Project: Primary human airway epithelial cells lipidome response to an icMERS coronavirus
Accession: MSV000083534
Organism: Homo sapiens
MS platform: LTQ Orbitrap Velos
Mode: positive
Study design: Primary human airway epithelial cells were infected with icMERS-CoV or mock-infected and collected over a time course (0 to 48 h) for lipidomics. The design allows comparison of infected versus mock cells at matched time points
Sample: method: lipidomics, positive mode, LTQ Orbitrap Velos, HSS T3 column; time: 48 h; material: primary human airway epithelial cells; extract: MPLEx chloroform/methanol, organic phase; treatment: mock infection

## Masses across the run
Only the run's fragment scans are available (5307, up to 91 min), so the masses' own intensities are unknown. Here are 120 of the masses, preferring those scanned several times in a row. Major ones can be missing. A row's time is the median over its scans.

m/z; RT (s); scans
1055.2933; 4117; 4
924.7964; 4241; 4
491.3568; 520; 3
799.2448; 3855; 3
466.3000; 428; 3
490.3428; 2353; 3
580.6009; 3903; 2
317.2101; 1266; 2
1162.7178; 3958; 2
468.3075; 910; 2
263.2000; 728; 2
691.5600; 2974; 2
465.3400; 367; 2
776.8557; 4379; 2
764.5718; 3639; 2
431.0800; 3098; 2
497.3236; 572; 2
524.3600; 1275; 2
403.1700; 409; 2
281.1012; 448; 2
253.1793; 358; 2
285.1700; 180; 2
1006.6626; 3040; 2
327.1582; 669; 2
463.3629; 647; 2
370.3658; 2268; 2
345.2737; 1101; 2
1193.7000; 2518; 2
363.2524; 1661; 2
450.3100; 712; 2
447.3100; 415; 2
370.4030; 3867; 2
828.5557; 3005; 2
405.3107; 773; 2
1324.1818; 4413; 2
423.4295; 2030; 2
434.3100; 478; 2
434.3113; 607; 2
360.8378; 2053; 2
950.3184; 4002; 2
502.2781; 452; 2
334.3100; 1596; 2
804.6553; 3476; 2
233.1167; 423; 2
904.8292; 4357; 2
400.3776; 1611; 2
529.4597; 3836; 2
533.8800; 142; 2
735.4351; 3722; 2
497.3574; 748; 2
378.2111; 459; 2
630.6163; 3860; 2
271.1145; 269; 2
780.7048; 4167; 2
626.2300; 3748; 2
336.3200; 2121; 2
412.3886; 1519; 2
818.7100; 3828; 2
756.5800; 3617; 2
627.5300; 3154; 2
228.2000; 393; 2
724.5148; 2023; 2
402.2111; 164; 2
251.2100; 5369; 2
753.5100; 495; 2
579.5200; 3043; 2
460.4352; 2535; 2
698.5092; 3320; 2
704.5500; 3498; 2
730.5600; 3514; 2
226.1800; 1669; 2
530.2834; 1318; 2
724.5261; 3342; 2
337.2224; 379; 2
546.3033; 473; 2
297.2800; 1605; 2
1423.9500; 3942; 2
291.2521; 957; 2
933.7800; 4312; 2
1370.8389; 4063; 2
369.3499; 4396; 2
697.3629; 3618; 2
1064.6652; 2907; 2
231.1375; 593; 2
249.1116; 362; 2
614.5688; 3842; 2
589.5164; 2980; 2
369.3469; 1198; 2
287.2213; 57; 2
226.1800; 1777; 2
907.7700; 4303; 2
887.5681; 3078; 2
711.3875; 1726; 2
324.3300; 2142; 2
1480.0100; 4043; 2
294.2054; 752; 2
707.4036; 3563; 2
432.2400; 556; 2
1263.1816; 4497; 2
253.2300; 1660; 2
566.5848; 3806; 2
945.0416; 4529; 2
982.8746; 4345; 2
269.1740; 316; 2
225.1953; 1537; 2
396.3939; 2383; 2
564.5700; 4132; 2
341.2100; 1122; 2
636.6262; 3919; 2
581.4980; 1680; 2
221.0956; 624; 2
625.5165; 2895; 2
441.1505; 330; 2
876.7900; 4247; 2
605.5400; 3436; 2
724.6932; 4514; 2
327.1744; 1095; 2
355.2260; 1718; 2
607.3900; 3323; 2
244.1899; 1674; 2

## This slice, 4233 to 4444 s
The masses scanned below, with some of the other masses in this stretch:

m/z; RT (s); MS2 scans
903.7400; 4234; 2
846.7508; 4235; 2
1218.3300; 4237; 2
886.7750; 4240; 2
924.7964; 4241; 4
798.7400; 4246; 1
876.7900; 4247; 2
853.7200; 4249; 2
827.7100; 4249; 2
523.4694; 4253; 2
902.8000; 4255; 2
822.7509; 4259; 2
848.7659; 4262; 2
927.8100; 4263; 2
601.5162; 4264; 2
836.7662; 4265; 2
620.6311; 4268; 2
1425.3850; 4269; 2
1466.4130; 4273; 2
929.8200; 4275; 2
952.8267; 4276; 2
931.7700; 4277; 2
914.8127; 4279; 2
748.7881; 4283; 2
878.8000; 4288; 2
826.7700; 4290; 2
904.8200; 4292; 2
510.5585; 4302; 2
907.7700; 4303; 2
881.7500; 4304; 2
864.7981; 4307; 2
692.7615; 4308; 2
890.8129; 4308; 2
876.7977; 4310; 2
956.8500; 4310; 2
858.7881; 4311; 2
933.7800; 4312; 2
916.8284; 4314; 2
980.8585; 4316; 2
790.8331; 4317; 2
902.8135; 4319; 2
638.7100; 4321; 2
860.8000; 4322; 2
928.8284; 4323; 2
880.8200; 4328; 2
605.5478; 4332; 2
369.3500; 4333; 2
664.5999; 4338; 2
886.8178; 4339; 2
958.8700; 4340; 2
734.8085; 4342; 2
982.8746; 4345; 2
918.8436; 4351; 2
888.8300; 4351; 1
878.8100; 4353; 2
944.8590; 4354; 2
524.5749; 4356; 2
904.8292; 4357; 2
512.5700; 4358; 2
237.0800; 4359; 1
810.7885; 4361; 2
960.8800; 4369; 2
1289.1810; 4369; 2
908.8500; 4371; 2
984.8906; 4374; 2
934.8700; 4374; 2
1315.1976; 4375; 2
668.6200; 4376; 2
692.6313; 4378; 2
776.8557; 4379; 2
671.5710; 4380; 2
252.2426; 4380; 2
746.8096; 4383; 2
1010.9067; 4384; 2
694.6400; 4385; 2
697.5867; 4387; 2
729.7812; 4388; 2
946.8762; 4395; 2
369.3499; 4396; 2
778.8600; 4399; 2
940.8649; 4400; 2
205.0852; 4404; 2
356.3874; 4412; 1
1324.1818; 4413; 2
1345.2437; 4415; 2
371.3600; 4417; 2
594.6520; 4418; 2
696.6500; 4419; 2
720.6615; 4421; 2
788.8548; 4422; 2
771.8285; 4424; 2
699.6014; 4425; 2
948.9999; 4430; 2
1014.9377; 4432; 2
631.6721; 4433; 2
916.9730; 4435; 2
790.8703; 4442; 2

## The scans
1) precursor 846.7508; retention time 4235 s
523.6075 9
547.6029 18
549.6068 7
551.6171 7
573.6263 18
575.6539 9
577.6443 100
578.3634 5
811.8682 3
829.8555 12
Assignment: Ion formula C53H100NO6+; adduct and structure open. This scan alone may not settle the call.

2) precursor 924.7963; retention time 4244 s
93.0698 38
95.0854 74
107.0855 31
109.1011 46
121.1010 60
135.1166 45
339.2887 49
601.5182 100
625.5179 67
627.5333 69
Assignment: Lipid: TG 56:6 (C59H102O6, [M+NH4]+).
Assigned peaks: m/z 627.5333 C41H71O4+; m/z 625.5179 C41H69O4+; m/z 601.5182 C39H69O4+; m/z 339.2887 C21H39O3+; m/z 135.1166 C10H15+; m/z 121.1010 C9H13+; m/z 109.1011 C8H13+; m/z 107.0855 C8H11+; m/z 95.0854 C7H11+; m/z 93.0698 C7H9+

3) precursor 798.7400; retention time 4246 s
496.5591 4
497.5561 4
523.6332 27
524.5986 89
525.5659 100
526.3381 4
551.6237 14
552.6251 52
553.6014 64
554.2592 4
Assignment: Best ion formula, uncertain: C49H98NO6+. The selected precursor is its M+2 isotope peak.

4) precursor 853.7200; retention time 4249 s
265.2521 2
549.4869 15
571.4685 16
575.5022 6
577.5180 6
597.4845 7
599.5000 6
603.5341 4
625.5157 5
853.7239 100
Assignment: Best ion formula, uncertain: C53H98NaO6+.
Assigned peaks: m/z 853.7239 C53H98NaO6+ (precursor); m/z 625.5157 C39H70NaO4+; m/z 597.4845 C37H66NaO4+; m/z 265.2521 C18H33O+

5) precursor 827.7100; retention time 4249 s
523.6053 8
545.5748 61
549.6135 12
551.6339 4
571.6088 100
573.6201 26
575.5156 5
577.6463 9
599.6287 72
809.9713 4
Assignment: Ion formula C51H96NaO6+; adduct and structure open. This scan alone may not settle the call.

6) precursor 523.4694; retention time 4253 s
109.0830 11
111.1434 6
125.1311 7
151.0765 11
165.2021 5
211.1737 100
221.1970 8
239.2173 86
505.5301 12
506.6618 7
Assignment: Ion formula C33H63O4+; adduct and structure open. This scan alone may not settle the call.

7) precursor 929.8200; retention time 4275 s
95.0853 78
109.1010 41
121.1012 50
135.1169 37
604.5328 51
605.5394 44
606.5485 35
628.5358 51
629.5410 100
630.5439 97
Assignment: Best ion formula, uncertain: C58H109N2O6+. Another ion of the same compound would help confirm this. Estimated probability 0.60.
Assigned peaks: m/z 630.5439 C40H72NO4+; m/z 605.5394 C38H71NO4+•; m/z 135.1169 C10H15+; m/z 121.1012 C9H13+; m/z 109.1010 C8H13+; m/z 95.0853 C7H11+

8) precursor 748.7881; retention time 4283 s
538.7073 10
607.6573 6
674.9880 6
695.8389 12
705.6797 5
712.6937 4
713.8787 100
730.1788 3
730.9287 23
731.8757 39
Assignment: Best ion formula, uncertain: C50H102NO2+. This scan alone may not settle the call. Some main peaks are unassigned, so the spectrum may be mixed.

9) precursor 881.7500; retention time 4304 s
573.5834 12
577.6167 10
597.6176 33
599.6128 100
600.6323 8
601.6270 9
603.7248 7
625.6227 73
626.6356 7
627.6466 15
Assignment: Best ion formula, uncertain: C55H102NaO6+.
Assigned peaks: m/z 625.6227 C42H82NaO+; m/z 599.6128 C42H79O+; m/z 597.6176 C39H81O3+

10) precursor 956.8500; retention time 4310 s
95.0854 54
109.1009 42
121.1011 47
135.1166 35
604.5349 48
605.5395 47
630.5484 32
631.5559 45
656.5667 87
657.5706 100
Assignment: Best ion formula, uncertain: C61H112NO6+. Estimated probability 0.85. Likely class: Glycerolipids. The selected precursor is its M+2 isotope peak.

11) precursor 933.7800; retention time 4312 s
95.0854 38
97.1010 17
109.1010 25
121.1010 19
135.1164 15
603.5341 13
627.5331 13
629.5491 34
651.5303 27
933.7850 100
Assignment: Best ion formula, uncertain: C59H106NaO6+.
Assigned peaks: m/z 933.7850 C59H106NaO6+ (precursor); m/z 135.1164 C10H15+; m/z 121.1010 C9H13+; m/z 109.1010 C8H13+; m/z 97.1010 C7H13+; m/z 95.0854 C7H11+

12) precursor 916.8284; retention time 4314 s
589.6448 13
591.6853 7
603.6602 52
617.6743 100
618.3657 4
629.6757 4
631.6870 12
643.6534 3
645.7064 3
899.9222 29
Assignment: Best ion formula, uncertain: C58H110NO6+. Some main peaks are unassigned, so the spectrum may be mixed.

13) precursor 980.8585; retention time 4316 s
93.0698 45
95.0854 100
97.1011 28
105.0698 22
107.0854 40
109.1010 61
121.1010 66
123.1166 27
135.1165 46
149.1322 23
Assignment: Best ion formula, uncertain: C63H114NO6+.
Assigned peaks: m/z 149.1322 C11H17+; m/z 135.1165 C10H15+; m/z 123.1166 C9H15+; m/z 121.1010 C9H13+; m/z 109.1010 C8H13+; m/z 107.0854 C8H11+; m/z 105.0698 C8H9+; m/z 97.1011 C7H13+; m/z 95.0854 C7H11+; m/z 93.0698 C7H9+

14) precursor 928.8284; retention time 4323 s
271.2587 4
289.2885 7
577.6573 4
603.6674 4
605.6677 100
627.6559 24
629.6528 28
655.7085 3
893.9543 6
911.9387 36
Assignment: Best ion formula, uncertain: C59H110NO6+.

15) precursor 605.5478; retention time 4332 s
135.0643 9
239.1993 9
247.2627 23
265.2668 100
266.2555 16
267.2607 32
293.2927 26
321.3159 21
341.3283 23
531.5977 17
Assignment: Best ion formula, uncertain: C39H73O4+.

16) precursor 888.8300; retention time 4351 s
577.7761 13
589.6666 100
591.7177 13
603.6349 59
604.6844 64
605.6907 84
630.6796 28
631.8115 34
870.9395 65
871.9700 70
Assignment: Best ion formula, uncertain: C57H110NO5+. This scan alone may not settle the call.

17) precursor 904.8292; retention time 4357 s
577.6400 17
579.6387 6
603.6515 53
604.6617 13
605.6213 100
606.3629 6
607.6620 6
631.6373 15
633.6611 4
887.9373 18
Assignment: Ion C57H110NO6+, likely [M+NH4]+ of C57H106O6; structure open. Estimated probability 0.76.
Assigned peaks: m/z 631.6373 C43H83O2+; m/z 605.6213 C41H81O2+

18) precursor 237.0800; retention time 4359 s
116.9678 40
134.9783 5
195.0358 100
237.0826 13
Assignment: Likely inorganic or metal-containing ion. Estimated probability 0.93.

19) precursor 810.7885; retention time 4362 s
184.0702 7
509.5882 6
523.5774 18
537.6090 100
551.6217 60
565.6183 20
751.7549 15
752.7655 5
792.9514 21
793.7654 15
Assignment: Best ion formula, uncertain: C51H104NO5+. This scan alone may not settle the call.

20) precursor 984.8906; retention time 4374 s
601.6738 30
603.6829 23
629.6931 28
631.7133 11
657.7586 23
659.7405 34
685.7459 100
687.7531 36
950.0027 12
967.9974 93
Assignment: Best ion formula, uncertain: C63H118NO6+.

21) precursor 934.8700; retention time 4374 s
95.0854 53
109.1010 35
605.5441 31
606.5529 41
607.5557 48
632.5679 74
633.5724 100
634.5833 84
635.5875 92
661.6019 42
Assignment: Fragments with one fitting formula: 109.1010 C8H13+, 95.0854 C7H11+. No confident formula. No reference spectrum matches.

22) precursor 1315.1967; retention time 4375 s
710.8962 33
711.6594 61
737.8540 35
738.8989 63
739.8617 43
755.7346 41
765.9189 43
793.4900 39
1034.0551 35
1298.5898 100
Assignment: Best ion formula, uncertain: C90H156NO4+. Another ion of the same compound would help confirm this. Some main peaks are unassigned, so the spectrum may be mixed.

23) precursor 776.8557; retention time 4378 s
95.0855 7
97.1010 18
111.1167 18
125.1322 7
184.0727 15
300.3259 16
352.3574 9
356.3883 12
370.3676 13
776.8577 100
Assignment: Fragments with one fitting formula: 125.1322 C9H17+, 111.1167 C8H15+, 97.1010 C7H13+, 95.0855 C7H11+. No confident formula. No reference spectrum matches.

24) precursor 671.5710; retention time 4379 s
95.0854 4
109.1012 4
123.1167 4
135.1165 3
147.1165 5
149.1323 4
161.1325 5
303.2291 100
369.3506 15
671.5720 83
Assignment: Tentatively the lipid CE 18:2 (C45H76O2, [M+Na]+). Estimated probability 0.58.
Assigned peaks: m/z 671.5720 C45H76NaO2+ (precursor); m/z 369.3506 C27H45+; m/z 303.2291 C18H32NaO2+; m/z 161.1325 C12H17+; m/z 147.1165 C11H15+; m/z 109.1012 C8H13+

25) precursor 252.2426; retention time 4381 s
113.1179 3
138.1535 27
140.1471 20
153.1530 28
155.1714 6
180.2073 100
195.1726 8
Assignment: Ion formula C15H30N3+; adduct and structure open. This scan alone may not settle the call. Some main peaks are unassigned, so the spectrum may be mixed.

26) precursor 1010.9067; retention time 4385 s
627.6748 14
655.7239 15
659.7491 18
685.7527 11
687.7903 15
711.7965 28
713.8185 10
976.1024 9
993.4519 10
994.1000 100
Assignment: Best ion formula, uncertain: C65H120NO6+.

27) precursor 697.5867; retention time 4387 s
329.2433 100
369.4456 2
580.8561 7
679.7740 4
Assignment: Ion C47H78NaO2+, likely [M+Na]+ of C47H78O2; structure open. Estimated probability 0.88. Likely class: Steroids and steroid derivatives. This scan alone may not settle the call.
Assigned peaks: m/z 329.2433 C20H34NaO2+

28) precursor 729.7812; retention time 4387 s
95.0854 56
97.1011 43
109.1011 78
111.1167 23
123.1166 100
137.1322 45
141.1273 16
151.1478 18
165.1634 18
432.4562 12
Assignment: Formula candidates: C51H101O+, score 0.67. If right, neutral C51H100O, [M+H]+. Assuming C51H101O+: fragment formulas: 165.1634 C12H21+, 151.1478 C11H19+, 141.1273 C9H17O+, 137.1322 C10H17+, 123.1166 C9H15+, 111.1167 C8H15+, 109.1011 C8H13+, 97.1011 C7H13+, 95.0854 C7H11+. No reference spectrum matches.

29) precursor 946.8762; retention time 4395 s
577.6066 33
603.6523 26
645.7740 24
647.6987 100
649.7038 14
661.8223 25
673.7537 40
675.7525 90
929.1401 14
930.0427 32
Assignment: Best ion formula, uncertain: C60H116NO6+.

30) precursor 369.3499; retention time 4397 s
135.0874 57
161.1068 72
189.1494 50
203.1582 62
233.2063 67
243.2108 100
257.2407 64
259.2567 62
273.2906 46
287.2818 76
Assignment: Best ion formula, uncertain: C27H45+. Some main peaks are unassigned, so the spectrum may be mixed.

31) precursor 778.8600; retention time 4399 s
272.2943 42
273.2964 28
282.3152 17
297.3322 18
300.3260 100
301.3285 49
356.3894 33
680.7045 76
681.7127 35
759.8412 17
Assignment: No confident formula. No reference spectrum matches.

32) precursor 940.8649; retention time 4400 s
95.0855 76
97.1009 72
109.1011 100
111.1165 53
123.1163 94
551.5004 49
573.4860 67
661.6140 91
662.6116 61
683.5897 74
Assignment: Fragments with one fitting formula: 123.1163 C9H15+, 111.1165 C8H15+, 109.1011 C8H13+, 97.1009 C7H13+, 95.0855 C7H11+. No confident formula. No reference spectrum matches.

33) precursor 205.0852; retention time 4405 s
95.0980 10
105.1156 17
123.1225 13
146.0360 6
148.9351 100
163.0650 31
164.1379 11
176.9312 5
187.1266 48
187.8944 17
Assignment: Best ion formula, uncertain: C12H13O3+. This scan alone may not settle the call. Some main peaks are unassigned, so the spectrum may be mixed.

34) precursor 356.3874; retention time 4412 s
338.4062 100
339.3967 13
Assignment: Best ion formula, uncertain: C23H50NO+. This scan alone may not settle the call. Some main peaks are unassigned, so the spectrum may be mixed.

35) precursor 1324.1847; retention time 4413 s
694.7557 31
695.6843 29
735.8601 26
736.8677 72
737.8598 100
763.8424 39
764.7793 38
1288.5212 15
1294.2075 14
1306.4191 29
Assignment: Best ion formula, uncertain: C90H156NaO4+. Another ion of the same compound would help confirm this. Some main peaks are unassigned, so the spectrum may be mixed.

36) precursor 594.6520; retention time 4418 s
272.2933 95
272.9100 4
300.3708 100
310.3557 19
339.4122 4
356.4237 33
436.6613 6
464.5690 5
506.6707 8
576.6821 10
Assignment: Best ion formula, uncertain: C40H84NO+.

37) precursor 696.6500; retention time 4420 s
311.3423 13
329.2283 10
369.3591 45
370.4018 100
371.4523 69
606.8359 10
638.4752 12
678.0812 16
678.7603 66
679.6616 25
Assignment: Best ion formula, uncertain: C43H86NO5+.

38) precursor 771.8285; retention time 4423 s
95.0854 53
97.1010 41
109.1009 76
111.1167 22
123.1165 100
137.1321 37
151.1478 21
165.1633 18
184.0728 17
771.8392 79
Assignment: Fragments with one fitting formula: 165.1633 C12H21+, 151.1478 C11H19+, 137.1321 C10H17+, 123.1165 C9H15+, 111.1167 C8H15+, 109.1009 C8H13+, 97.1010 C7H13+, 95.0854 C7H11+. No confident formula. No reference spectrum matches.

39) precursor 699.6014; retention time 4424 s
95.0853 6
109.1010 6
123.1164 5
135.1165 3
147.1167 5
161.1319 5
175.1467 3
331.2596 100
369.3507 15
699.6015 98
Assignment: Likely the lipid CE 20:2 (C47H80O2, [M+Na]+). Estimated probability 0.71.
Assigned peaks: m/z 699.6015 C47H80NaO2+ (precursor); m/z 369.3507 C27H45+; m/z 331.2596 C20H36NaO2+; m/z 161.1319 C12H17+; m/z 147.1167 C11H15+; m/z 123.1164 C9H15+; m/z 109.1010 C8H13+; m/z 95.0853 C7H11+

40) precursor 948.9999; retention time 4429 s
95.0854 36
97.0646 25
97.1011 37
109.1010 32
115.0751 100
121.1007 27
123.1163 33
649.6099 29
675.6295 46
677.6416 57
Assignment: Fragments with one fitting formula: 123.1163 C9H15+, 121.1007 C9H13+, 109.1010 C8H13+, 97.1011 C7H13+, 97.0646 C6H9O+, 95.0854 C7H11+. No confident formula. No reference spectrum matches.

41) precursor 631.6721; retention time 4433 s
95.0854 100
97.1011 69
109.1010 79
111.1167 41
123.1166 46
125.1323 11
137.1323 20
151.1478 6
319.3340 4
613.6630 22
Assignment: Ion C44H87O+, likely [M+H]+ of C44H86O; structure open. Estimated probability 0.80.
Assigned peaks: m/z 613.6630 C44H85+ (H2O lost); m/z 151.1478 C11H19+; m/z 137.1323 C10H17+; m/z 125.1323 C9H17+; m/z 123.1166 C9H15+; m/z 111.1167 C8H15+; m/z 109.1010 C8H13+; m/z 97.1011 C7H13+; m/z 95.0854 C7H11+
Chance of each structure for C44H86O [M+H]+: CCCCCCCCC=CCCCCCCCCCCCCC(O)CCCCCCCCCCCC=CCCCCCCCC (in silico), p=0.08; CCCCCCCCC=CCCCCCCCCCCCCCC(=O)CCCCCCCCCCCCCCCCCCCC (in silico), p=0.03; other, p=0.89

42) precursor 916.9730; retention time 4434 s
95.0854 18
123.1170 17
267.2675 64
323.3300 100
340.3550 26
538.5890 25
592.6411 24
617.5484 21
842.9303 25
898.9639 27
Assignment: Mass differences fit H2O to 898.9639. Fragments with one fitting formula: 123.1170 C9H15+, 95.0854 C7H11+. No confident formula. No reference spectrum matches.

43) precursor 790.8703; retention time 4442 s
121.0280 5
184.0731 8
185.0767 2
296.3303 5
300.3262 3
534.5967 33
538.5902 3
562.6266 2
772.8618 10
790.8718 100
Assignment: Best ion formula, uncertain: C54H112NO+. Estimated probability 0.72.
Assigned peaks: m/z 790.8718 C54H112NO+ (precursor); m/z 772.8618 C54H110N+ (H2O lost); m/z 562.6266 C39H80N+; m/z 538.5902 C36H76NO+; m/z 534.5967 C37H76N+; m/z 300.3262 C19H42NO+; m/z 296.3303 C20H42N+
Chance of each structure for C54H111NO [M+H]+: N,N-dioctadecyloctadecan-1-amine oxide, CCCCCCCCCCCCCCCCCC[N+]([O-])(CCCCCCCCCCCCCCCCCC)CCCCCCCCCCCCCCCCCC, p=0.34; other, p=0.66

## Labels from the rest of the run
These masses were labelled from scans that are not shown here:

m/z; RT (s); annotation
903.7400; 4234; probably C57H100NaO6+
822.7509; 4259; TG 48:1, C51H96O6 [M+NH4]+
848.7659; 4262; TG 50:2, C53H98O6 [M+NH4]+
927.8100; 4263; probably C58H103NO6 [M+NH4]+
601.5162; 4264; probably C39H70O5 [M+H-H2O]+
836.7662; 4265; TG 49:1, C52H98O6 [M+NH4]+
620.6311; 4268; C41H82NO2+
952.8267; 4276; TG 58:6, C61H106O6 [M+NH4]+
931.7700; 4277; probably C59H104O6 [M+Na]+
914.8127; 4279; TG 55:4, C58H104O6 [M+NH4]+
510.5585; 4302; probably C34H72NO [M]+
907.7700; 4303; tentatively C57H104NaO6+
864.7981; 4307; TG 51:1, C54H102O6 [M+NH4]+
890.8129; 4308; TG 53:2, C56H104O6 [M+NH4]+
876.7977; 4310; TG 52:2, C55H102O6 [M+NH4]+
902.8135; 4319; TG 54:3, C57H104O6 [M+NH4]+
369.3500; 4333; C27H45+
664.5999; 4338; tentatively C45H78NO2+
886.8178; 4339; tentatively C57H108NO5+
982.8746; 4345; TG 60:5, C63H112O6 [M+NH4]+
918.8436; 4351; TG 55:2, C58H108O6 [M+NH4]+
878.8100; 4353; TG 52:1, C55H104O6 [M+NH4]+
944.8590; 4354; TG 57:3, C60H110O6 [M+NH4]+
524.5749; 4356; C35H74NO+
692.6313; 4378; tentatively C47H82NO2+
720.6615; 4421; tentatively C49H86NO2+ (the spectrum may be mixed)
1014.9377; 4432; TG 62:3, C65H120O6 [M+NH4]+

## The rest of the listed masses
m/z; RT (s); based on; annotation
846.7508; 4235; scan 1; probably C53H100NO6+
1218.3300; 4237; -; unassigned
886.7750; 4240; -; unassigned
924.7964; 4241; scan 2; TG 56:6, C59H102O6 [M+NH4]+
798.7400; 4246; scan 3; perhaps an isotope peak of C49H98NO6+
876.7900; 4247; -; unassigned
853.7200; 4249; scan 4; tentatively C53H98NaO6+
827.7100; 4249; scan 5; probably C51H96NaO6+
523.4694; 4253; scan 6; probably C33H63O4+
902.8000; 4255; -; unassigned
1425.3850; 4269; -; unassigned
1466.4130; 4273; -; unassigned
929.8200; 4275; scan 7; tentatively C58H109N2O6+
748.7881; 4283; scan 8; tentatively C50H102NO2+ (the spectrum may be mixed)
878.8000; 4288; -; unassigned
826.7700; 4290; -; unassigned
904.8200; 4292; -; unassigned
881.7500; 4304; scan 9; tentatively C55H102NaO6+
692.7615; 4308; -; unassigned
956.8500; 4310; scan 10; perhaps an isotope peak of C61H112NO6+
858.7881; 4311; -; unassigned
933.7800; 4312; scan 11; tentatively C59H106NaO6+
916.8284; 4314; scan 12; tentatively C58H110NO6+ (the spectrum may be mixed)
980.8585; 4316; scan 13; tentatively C63H114NO6+
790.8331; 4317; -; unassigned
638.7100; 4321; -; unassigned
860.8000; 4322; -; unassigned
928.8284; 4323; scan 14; tentatively C59H110NO6+
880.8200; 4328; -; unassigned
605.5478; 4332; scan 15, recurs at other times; tentatively C39H73O4+ (perhaps background, or a peak's tail)
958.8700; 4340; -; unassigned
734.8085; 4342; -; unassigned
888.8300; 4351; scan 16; tentatively C57H110NO5+
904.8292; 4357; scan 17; probably C57H106O6 [M+NH4]+
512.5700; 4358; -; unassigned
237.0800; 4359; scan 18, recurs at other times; probably an inorganic or metal-containing ion (perhaps background, or a peak's tail)
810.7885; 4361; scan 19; tentatively C51H104NO5+
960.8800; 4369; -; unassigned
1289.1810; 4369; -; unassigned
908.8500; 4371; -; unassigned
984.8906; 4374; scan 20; tentatively C63H118NO6+
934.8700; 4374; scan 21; unassigned
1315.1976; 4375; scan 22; tentatively C90H156NO4+ (the spectrum may be mixed)
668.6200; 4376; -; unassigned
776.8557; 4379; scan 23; unassigned
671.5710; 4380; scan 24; tentatively CE 18:2, C45H76O2 [M+Na]+
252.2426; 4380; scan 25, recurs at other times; probably C15H30N3+ (the spectrum may be mixed) (perhaps background, or a peak's tail)
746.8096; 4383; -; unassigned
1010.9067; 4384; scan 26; tentatively C65H120NO6+
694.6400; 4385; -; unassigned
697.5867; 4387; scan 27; probably C47H78O2 [M+Na]+
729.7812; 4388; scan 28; unassigned
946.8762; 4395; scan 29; tentatively C60H116NO6+
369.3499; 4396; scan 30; tentatively C27H45+ (the spectrum may be mixed)
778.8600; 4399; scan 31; unassigned
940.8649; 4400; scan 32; unassigned
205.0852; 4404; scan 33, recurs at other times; tentatively C12H13O3+ (the spectrum may be mixed) (perhaps background, or a peak's tail)
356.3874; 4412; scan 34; tentatively C23H50NO+ (the spectrum may be mixed)
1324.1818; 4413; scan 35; tentatively C90H156NaO4+ (the spectrum may be mixed)
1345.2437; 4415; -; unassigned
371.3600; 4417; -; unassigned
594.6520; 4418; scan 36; tentatively C40H84NO+
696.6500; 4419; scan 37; tentatively C43H86NO5+
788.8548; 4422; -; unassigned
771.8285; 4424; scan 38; unassigned
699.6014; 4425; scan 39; likely CE 20:2, C47H80O2 [M+Na]+
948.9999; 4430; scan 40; unassigned
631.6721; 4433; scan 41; probably C44H86O [M+H]+
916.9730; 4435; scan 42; unassigned
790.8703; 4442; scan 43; tentatively C54H112NO+